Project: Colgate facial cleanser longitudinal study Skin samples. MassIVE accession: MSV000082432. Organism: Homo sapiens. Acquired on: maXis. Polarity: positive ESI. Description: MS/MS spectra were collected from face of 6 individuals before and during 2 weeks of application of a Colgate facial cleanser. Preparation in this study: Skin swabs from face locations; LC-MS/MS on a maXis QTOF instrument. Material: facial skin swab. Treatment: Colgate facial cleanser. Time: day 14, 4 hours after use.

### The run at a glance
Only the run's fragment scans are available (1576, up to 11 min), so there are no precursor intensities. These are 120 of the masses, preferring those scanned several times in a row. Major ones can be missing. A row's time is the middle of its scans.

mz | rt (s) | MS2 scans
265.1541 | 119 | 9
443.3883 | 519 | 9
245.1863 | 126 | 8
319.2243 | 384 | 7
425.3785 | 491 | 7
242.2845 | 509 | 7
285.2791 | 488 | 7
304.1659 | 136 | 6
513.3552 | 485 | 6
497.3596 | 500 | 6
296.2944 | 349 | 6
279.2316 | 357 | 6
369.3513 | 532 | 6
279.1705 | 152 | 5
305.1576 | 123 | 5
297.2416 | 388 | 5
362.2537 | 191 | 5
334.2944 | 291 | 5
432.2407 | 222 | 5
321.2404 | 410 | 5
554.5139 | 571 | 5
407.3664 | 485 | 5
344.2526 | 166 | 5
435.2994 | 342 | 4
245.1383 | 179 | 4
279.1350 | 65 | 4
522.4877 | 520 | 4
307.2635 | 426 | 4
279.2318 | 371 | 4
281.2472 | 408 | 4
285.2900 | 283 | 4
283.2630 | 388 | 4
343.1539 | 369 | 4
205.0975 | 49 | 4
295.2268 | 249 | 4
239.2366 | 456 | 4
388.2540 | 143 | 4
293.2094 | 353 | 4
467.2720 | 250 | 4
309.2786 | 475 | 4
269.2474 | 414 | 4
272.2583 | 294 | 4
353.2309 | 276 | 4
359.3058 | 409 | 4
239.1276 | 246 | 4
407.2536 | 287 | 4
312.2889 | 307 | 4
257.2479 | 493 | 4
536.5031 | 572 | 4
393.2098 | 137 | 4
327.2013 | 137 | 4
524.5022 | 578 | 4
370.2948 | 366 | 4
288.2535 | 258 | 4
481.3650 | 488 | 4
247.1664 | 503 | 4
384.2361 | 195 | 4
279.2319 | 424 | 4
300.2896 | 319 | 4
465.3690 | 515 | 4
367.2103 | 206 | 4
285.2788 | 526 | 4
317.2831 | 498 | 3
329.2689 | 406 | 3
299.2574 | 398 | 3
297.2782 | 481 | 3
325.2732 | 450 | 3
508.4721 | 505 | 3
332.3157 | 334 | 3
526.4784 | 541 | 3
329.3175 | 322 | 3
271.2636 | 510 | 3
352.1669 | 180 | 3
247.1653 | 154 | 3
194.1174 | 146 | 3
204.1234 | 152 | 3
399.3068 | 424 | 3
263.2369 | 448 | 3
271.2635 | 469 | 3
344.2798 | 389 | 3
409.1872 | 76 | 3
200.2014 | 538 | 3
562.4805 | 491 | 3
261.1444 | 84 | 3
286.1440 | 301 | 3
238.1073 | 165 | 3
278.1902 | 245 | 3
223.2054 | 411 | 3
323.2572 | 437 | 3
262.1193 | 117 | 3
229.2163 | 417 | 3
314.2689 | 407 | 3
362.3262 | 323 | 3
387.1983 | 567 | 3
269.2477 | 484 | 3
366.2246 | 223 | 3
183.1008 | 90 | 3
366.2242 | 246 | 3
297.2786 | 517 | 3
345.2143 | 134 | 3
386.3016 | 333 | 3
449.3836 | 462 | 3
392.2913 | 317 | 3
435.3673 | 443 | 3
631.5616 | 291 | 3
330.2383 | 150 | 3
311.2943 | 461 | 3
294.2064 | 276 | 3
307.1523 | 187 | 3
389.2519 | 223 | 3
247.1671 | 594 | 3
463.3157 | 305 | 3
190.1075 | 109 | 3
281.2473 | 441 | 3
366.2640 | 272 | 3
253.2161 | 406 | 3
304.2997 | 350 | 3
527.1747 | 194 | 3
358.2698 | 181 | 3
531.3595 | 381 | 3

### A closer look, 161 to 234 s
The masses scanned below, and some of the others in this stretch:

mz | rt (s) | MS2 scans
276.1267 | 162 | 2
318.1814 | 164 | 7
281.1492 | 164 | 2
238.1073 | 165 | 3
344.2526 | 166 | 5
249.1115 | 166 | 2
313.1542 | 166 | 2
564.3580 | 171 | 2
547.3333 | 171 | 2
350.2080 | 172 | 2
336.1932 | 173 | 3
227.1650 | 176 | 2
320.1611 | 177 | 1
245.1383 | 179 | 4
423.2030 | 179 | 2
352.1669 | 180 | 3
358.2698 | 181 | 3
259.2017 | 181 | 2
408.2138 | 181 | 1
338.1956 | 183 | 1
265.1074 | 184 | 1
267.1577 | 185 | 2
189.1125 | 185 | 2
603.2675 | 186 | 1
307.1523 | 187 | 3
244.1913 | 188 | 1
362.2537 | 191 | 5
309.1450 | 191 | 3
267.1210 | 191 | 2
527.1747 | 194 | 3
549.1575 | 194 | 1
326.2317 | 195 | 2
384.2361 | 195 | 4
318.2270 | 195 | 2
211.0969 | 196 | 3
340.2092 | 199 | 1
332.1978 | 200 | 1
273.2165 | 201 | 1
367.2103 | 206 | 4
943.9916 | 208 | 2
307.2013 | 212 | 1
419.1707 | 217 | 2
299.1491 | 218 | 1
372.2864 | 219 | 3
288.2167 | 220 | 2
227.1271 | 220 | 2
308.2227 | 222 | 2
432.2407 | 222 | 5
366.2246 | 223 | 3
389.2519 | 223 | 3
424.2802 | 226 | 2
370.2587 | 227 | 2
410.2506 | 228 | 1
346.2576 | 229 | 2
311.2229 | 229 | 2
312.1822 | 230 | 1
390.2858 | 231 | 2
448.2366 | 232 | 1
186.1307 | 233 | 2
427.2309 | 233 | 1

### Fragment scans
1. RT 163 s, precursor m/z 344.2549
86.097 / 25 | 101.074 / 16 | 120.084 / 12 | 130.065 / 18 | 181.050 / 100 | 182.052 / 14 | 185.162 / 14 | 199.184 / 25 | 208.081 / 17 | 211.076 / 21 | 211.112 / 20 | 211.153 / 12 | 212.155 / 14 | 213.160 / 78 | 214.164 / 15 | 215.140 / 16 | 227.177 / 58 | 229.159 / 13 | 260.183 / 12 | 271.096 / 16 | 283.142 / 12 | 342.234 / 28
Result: Small ions: 130.065 C9H8N+, 86.097 C5H12N+. Commonly read as 130.065 (indole methylene), 86.097 (leucine or isoleucine immonium), though other structures fit.

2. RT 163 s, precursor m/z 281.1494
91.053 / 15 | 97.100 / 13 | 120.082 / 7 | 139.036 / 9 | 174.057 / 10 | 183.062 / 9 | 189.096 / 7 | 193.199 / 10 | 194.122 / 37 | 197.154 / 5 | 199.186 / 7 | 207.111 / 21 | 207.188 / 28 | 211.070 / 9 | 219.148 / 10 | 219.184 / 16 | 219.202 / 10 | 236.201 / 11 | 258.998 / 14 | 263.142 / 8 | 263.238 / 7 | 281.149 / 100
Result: Best ion formula, uncertain: C14H21N2O4+. The call may need more than this one scan.

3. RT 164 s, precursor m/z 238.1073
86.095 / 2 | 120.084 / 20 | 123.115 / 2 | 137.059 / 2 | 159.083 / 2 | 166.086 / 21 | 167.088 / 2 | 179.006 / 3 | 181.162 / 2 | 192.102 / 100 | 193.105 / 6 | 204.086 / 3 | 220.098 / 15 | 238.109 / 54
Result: Ion C12H16NO4+, likely [M+H]+ of C12H15NO4; structure open. Class: Carboxylic acids and derivatives. A better scan would help confirm this.
Ranked candidates for C12H15NO4 [M+H]+: N-lactoyl-phenylalanine, CC(O)C(=O)NC(Cc1ccccc1)C(=O)O, p=0.29; 3-hydroxypropionyl phenylalanine, O=C(CCO)NC(Cc1ccccc1)C(=O)O, p=0.05; none of these, p=0.66
Peak assignments: m/z 238.109 precursor; m/z 220.098 C12H14NO3+ (H2O lost); m/z 192.102 C11H14NO2+ (CH2O2 lost); m/z 166.086 C9H12NO2+ (C3H4O2 lost)

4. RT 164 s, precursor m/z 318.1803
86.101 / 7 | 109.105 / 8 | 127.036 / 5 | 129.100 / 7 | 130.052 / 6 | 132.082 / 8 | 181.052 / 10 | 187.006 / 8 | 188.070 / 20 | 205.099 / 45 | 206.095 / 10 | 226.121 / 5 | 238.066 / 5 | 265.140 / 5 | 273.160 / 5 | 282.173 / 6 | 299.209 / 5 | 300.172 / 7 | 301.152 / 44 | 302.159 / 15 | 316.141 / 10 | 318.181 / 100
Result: Ion C17H24N3O3+, likely [M+H]+ of C17H23N3O3; structure open.

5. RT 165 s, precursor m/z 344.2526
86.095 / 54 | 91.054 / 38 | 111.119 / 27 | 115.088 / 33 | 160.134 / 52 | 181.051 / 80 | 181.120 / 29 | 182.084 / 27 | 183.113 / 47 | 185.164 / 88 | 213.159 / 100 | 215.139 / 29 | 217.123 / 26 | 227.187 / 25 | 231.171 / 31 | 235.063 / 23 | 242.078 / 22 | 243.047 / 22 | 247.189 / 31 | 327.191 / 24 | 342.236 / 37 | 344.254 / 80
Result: Small ions: 115.088 C5H11N2O+, 91.054 C7H7+. Commonly read as 91.054 (benzyl or tropylium), though other structures fit.

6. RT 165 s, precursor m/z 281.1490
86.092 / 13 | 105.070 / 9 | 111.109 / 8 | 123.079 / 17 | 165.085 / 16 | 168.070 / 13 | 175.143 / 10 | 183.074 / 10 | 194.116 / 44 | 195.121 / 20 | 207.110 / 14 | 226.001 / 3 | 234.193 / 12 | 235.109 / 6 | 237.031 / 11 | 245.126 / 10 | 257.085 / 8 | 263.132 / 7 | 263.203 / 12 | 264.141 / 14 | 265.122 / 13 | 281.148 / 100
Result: Neutral losses: C2H6O to 235.109. Small ions: 105.070 C8H9+.

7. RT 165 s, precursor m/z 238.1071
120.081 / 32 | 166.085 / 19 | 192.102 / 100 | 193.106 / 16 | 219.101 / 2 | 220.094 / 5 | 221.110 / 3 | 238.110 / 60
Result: Tentatively N-lactoyl-phenylalanine, CC(O)C(=O)NC(Cc1ccccc1)C(=O)O (C12H15NO4, [M+H]+). Class: Carboxylic acids and derivatives.
Ranked candidates for C12H15NO4 [M+H]+: N-lactoyl-phenylalanine, CC(O)C(=O)NC(Cc1ccccc1)C(=O)O, p=0.61; 3-hydroxypropionyl phenylalanine, O=C(CCO)NC(Cc1ccccc1)C(=O)O, p=0.07; none of these, p=0.32
Peak assignments: m/z 238.110 precursor; m/z 192.102 C11H14NO2+ (CH2O2 lost); m/z 166.085 C9H12NO2+ (C3H4O2 lost); m/z 120.081 C8H10N+

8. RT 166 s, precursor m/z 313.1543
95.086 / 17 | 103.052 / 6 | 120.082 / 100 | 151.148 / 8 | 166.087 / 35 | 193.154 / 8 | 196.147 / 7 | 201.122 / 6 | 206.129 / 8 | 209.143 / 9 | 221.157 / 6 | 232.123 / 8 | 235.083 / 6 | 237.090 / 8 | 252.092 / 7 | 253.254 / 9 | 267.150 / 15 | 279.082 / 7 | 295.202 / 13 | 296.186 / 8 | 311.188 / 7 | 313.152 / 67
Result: Ion C18H21N2O3+, likely [M+H]+ of C18H20N2O3; structure open. Class: Carboxylic acids and derivatives.
Ranked candidates for C18H20N2O3 [M+H]+: Phe-Phe, NC(Cc1ccccc1)C(=O)NC(Cc1ccccc1)C(=O)O, p=0.25; Cc1ccc(NC(=O)NC(Cc2ccccc2)C(=O)O)cc1C, p=0.04; none of these, p=0.71
Peak assignments: m/z 313.152 precursor; m/z 267.150 C17H19N2O+ (CH2O2 lost); m/z 237.090 C16H13O2+ (C2H8N2O lost); m/z 166.087 C9H12NO2+; m/z 120.082 C8H10N+; m/z 95.086 C7H11+

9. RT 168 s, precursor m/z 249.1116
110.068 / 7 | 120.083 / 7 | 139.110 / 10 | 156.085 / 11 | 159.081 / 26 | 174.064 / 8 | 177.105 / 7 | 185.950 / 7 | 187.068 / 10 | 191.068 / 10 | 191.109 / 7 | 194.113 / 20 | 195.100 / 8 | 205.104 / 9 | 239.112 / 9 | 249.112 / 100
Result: Best ion formula, uncertain: C14H17O4+.

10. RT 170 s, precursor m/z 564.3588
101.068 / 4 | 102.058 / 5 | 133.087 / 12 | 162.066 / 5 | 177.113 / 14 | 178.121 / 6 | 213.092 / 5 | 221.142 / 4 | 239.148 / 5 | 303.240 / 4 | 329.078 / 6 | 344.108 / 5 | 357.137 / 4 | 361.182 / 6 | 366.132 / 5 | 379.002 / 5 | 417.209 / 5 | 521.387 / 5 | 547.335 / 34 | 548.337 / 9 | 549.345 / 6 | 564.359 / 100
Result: Composition C24H54NO13+; not identified further. A better scan would help confirm this.

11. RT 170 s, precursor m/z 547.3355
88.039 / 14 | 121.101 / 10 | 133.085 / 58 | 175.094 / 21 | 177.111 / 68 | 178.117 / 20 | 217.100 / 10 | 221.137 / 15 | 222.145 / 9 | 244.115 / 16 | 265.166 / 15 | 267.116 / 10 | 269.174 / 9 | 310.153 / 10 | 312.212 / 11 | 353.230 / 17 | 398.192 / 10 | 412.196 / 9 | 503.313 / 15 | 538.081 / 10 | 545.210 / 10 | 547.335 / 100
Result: Composition C24H51O13+; not identified further. A better scan would help confirm this.

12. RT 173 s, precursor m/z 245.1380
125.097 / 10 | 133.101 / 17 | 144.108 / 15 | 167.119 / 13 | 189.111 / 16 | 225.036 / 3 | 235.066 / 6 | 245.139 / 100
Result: Best ion formula, uncertain: C12H21O5+. A better scan would help confirm this.
Peak assignments: m/z 245.139 precursor; m/z 189.111 C9H17O4+ (C3H4O lost); m/z 133.101 C10H13+; m/z 125.097 C8H13O+

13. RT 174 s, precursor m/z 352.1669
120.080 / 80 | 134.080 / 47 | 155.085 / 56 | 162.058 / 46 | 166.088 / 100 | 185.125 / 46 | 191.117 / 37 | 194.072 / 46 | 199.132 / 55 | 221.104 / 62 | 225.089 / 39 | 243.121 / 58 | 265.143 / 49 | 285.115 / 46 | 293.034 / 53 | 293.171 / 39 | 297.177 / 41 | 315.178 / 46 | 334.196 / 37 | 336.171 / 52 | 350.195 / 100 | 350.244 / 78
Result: Best ion formula, uncertain: C20H22N3O3+. A better scan would help confirm this.

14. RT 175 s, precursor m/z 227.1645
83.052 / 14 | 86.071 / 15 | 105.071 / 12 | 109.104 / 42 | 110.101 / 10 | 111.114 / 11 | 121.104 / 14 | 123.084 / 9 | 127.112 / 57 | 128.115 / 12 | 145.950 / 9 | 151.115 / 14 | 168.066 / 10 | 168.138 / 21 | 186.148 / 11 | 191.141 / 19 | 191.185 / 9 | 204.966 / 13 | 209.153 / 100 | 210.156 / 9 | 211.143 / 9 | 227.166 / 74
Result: Ion C13H23O3+, likely [M+H]+ of C13H22O3; structure open.

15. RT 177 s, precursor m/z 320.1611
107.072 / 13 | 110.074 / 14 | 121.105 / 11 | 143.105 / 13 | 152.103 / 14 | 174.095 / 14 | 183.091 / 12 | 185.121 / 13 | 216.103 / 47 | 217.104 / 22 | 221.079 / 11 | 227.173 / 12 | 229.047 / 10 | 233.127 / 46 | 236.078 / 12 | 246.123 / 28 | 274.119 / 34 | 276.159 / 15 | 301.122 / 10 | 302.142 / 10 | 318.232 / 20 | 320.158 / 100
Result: Formula candidates: C16H22N3O4+ 0.10. Neutral losses: C2H6O to 274.119.

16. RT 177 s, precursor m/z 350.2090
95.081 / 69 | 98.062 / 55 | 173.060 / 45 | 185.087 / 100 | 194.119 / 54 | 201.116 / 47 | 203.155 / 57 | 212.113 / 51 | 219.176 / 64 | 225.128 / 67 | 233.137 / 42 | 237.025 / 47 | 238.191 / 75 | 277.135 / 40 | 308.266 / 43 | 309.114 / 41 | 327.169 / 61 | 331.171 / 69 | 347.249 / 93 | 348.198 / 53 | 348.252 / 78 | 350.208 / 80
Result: Best ion formula, uncertain: C18H28N3O4+. A better scan would help confirm this.

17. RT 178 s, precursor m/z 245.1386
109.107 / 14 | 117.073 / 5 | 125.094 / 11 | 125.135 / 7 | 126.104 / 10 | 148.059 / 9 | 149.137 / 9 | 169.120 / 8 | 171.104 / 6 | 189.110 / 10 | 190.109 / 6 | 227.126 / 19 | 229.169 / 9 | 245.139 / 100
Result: Composition C12H21O5+; not identified further. A better scan would help confirm this.

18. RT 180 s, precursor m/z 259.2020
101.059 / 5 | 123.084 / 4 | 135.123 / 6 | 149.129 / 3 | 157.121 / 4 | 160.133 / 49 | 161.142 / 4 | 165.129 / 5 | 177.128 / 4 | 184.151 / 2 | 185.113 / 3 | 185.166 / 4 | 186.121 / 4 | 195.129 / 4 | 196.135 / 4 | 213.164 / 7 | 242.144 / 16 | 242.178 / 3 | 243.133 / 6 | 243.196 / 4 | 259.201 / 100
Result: Ion C13H27N2O3+, likely [M+H]+ of C13H26N2O3; structure open. Class: Carboxylic acids and derivatives. A better scan would help confirm this.
Peak assignments: m/z 259.201 precursor; m/z 185.166 C10H21N2O+ (C3H6O2 lost); m/z 177.128 C12H17O+; m/z 165.129 C11H17O+; m/z 160.133 C8H18NO2+ (C5H9NO lost); m/z 149.129 C6H17N2O2+; m/z 101.059 C5H9O2+

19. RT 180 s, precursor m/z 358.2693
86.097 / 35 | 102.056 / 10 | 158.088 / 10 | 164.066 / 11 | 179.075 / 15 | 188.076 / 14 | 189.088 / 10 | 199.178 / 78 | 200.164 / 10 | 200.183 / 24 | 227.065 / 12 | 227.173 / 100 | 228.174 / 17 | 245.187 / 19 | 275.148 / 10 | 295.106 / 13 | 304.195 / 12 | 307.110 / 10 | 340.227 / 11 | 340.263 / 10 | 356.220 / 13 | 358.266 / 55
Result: Small ions: 102.056 C4H8NO2+, 86.097 C5H12N+. Commonly read as 86.097 (leucine or isoleucine immonium), though other structures fit.

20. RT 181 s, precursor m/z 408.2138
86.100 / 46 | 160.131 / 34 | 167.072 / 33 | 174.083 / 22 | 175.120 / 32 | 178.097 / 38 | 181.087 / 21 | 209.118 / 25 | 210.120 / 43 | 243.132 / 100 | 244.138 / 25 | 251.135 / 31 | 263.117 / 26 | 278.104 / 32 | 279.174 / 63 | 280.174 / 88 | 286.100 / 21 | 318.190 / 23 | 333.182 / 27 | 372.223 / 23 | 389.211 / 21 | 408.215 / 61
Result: Neutral losses: C2H5NO2 to 333.182, C5H7NO3 to 279.174.

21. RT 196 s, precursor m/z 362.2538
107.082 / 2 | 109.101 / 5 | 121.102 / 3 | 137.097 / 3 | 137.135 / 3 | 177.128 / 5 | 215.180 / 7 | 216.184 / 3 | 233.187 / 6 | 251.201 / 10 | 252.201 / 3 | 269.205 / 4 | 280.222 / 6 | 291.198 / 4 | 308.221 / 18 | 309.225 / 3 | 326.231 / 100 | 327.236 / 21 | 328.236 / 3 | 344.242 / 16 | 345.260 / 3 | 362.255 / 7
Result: Ion C18H36NO6+, likely [M+H]+ of C18H35NO6; structure open. Class: Carboxylic acids and derivatives.
Ranked candidates for C18H35NO6 [M+H]+: O=C(O)CNC(=O)CCCCCCCC(O)C(O)CCCCCCO (in silico), p=0.17; none of these, p=0.83
Peak assignments: m/z 362.255 precursor; m/z 344.242 C18H34NO5+ (H2O lost); m/z 326.231 C18H32NO4+ (2 H2O lost); m/z 308.221 C18H30NO3+ (3 H2O lost); m/z 251.201 C16H27O2+; m/z 215.180 C16H23+; m/z 177.128 C12H17O+; m/z 109.101 C8H13+

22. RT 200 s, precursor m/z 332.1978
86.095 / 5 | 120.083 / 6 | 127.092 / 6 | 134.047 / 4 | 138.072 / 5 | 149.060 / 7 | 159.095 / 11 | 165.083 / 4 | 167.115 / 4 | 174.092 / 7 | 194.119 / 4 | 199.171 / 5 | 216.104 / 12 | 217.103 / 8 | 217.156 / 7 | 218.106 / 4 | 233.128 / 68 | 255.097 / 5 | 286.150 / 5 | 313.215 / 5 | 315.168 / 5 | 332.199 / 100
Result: Best ion formula, uncertain: C18H26N3O3+.
Ranked candidates for C18H25N3O3 [M+H]+: CC(C)CNC(=O)n1c(=O)oc2cc(C3CCN(C)CC3)ccc21, p=0.20; none of these, p=0.80
Peak assignments: m/z 332.199 precursor; m/z 233.128 C13H17N2O2+ (C5H9NO lost); m/z 217.156 C10H21N2O3+; m/z 217.103 C17H13+; m/z 194.119 C11H16NO2+; m/z 174.092 C11H12NO+; m/z 149.060 C9H9O2+

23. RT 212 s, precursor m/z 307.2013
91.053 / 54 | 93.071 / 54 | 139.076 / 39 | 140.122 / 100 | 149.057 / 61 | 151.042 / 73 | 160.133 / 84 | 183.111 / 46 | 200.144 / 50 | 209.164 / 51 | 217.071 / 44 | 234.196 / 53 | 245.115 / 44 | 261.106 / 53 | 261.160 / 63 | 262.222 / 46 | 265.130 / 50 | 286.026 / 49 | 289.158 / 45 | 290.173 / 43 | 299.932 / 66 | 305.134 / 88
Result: Neutral losses: C2H6O to 261.160. Small ions: 93.071 C7H9+.

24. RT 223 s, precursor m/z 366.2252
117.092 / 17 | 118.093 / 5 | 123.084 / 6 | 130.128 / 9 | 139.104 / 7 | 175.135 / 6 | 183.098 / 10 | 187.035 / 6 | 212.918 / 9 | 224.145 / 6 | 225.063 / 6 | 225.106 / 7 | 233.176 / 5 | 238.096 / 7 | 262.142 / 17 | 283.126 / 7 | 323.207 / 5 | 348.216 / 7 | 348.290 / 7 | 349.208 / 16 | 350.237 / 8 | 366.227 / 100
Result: Best ion formula, uncertain: C20H32NO5+. A better scan would help confirm this.

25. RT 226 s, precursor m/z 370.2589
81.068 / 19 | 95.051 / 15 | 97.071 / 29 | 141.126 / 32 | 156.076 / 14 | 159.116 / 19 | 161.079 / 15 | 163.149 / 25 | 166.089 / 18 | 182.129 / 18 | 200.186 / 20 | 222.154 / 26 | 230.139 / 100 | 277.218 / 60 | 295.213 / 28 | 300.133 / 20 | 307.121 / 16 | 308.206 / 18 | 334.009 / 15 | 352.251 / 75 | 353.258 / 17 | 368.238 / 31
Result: Best ion formula, uncertain: C20H36NO5+.

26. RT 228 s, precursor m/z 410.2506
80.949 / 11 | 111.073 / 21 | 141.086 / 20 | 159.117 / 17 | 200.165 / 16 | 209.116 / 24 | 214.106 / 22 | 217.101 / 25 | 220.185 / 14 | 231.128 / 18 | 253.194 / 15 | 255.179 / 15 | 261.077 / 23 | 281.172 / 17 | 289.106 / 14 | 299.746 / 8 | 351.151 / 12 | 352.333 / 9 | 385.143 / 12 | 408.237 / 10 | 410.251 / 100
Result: Best ion formula, uncertain: C20H37NNaO6+. Another ion of the same compound would help confirm this.

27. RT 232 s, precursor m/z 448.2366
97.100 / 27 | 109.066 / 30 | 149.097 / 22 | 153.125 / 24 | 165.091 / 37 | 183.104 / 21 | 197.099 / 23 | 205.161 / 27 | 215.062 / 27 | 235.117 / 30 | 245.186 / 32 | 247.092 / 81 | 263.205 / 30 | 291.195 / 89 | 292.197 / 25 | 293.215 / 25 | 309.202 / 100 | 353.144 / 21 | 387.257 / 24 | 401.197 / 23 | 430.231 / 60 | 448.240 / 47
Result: Small ions: 109.066 C7H9O+, 97.100 C7H13+.

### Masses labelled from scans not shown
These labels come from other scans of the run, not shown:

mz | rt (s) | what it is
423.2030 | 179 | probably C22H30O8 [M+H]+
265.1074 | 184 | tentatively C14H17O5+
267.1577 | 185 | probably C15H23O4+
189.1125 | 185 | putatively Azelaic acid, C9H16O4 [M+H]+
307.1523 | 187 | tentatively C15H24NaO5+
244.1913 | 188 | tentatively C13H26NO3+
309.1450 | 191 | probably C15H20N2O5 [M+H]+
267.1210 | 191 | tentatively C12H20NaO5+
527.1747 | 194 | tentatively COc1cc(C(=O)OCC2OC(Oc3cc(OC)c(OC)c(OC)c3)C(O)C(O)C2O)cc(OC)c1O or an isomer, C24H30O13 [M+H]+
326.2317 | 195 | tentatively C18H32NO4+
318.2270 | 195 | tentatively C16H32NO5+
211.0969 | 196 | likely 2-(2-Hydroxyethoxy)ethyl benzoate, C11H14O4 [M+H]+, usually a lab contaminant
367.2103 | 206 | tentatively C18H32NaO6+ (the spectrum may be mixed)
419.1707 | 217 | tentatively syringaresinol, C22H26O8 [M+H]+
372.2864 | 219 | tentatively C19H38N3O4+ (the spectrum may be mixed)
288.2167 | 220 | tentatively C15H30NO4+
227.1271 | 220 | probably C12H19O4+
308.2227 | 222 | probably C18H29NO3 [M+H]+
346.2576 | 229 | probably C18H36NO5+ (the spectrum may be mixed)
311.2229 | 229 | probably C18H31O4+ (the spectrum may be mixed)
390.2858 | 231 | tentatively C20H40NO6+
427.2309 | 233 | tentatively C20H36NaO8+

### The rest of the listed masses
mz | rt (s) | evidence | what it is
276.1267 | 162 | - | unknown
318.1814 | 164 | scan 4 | probably C17H23N3O3 [M+H]+
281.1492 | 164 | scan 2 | tentatively C14H21N2O4+
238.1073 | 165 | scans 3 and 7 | tentatively N-lactoyl-phenylalanine, C12H15NO4 [M+H]+
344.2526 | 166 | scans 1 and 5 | unknown
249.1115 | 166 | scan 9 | tentatively C14H17O4+
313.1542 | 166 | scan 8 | probably C18H20N2O3 [M+H]+
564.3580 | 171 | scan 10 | probably C24H54NO13+
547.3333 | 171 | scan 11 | probably C24H51O13+, in a PEG-type series, so probably a contaminant
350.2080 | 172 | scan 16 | tentatively C18H28N3O4+
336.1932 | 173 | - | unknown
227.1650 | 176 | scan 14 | probably C13H22O3 [M+H]+
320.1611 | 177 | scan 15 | unknown
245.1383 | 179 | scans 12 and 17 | tentatively C12H21O5+
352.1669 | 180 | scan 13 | tentatively C20H22N3O3+
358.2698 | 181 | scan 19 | unknown
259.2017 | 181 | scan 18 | probably C13H26N2O3 [M+H]+
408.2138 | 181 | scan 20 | unknown
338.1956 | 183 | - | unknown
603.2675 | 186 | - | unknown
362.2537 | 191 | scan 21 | probably C18H35NO6 [M+H]+
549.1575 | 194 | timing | probably [M+Na]+ of the molecule that gives 527.1747 (C24H30O13)
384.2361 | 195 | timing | probably [M+Na]+ of the molecule that gives 362.2537 (C18H35NO6)
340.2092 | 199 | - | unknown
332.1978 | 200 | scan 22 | tentatively C18H26N3O3+
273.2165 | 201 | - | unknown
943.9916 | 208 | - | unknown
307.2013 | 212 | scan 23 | unknown
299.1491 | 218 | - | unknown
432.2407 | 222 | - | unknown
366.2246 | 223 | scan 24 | tentatively C20H32NO5+
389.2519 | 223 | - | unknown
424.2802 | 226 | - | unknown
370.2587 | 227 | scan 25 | tentatively C20H36NO5+
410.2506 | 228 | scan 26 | tentatively C20H37NNaO6+
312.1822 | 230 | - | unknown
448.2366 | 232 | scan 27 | unknown
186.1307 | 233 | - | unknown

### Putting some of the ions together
- At 191 s, 2 masses probably come from one molecule, C18H35NO6: 362.2537 [M+H]+ and 384.2361 [M+Na]+.
- At 194 s, 2 masses probably come from one molecule, tentatively COc1cc(C(=O)OCC2OC(Oc3cc(OC)c(OC)c(OC)c3)C(O)C(O)C2O)cc(OC)c1O or an isomer (C24H30O13): 527.1747 [M+H]+ and 549.1575 [M+Na]+.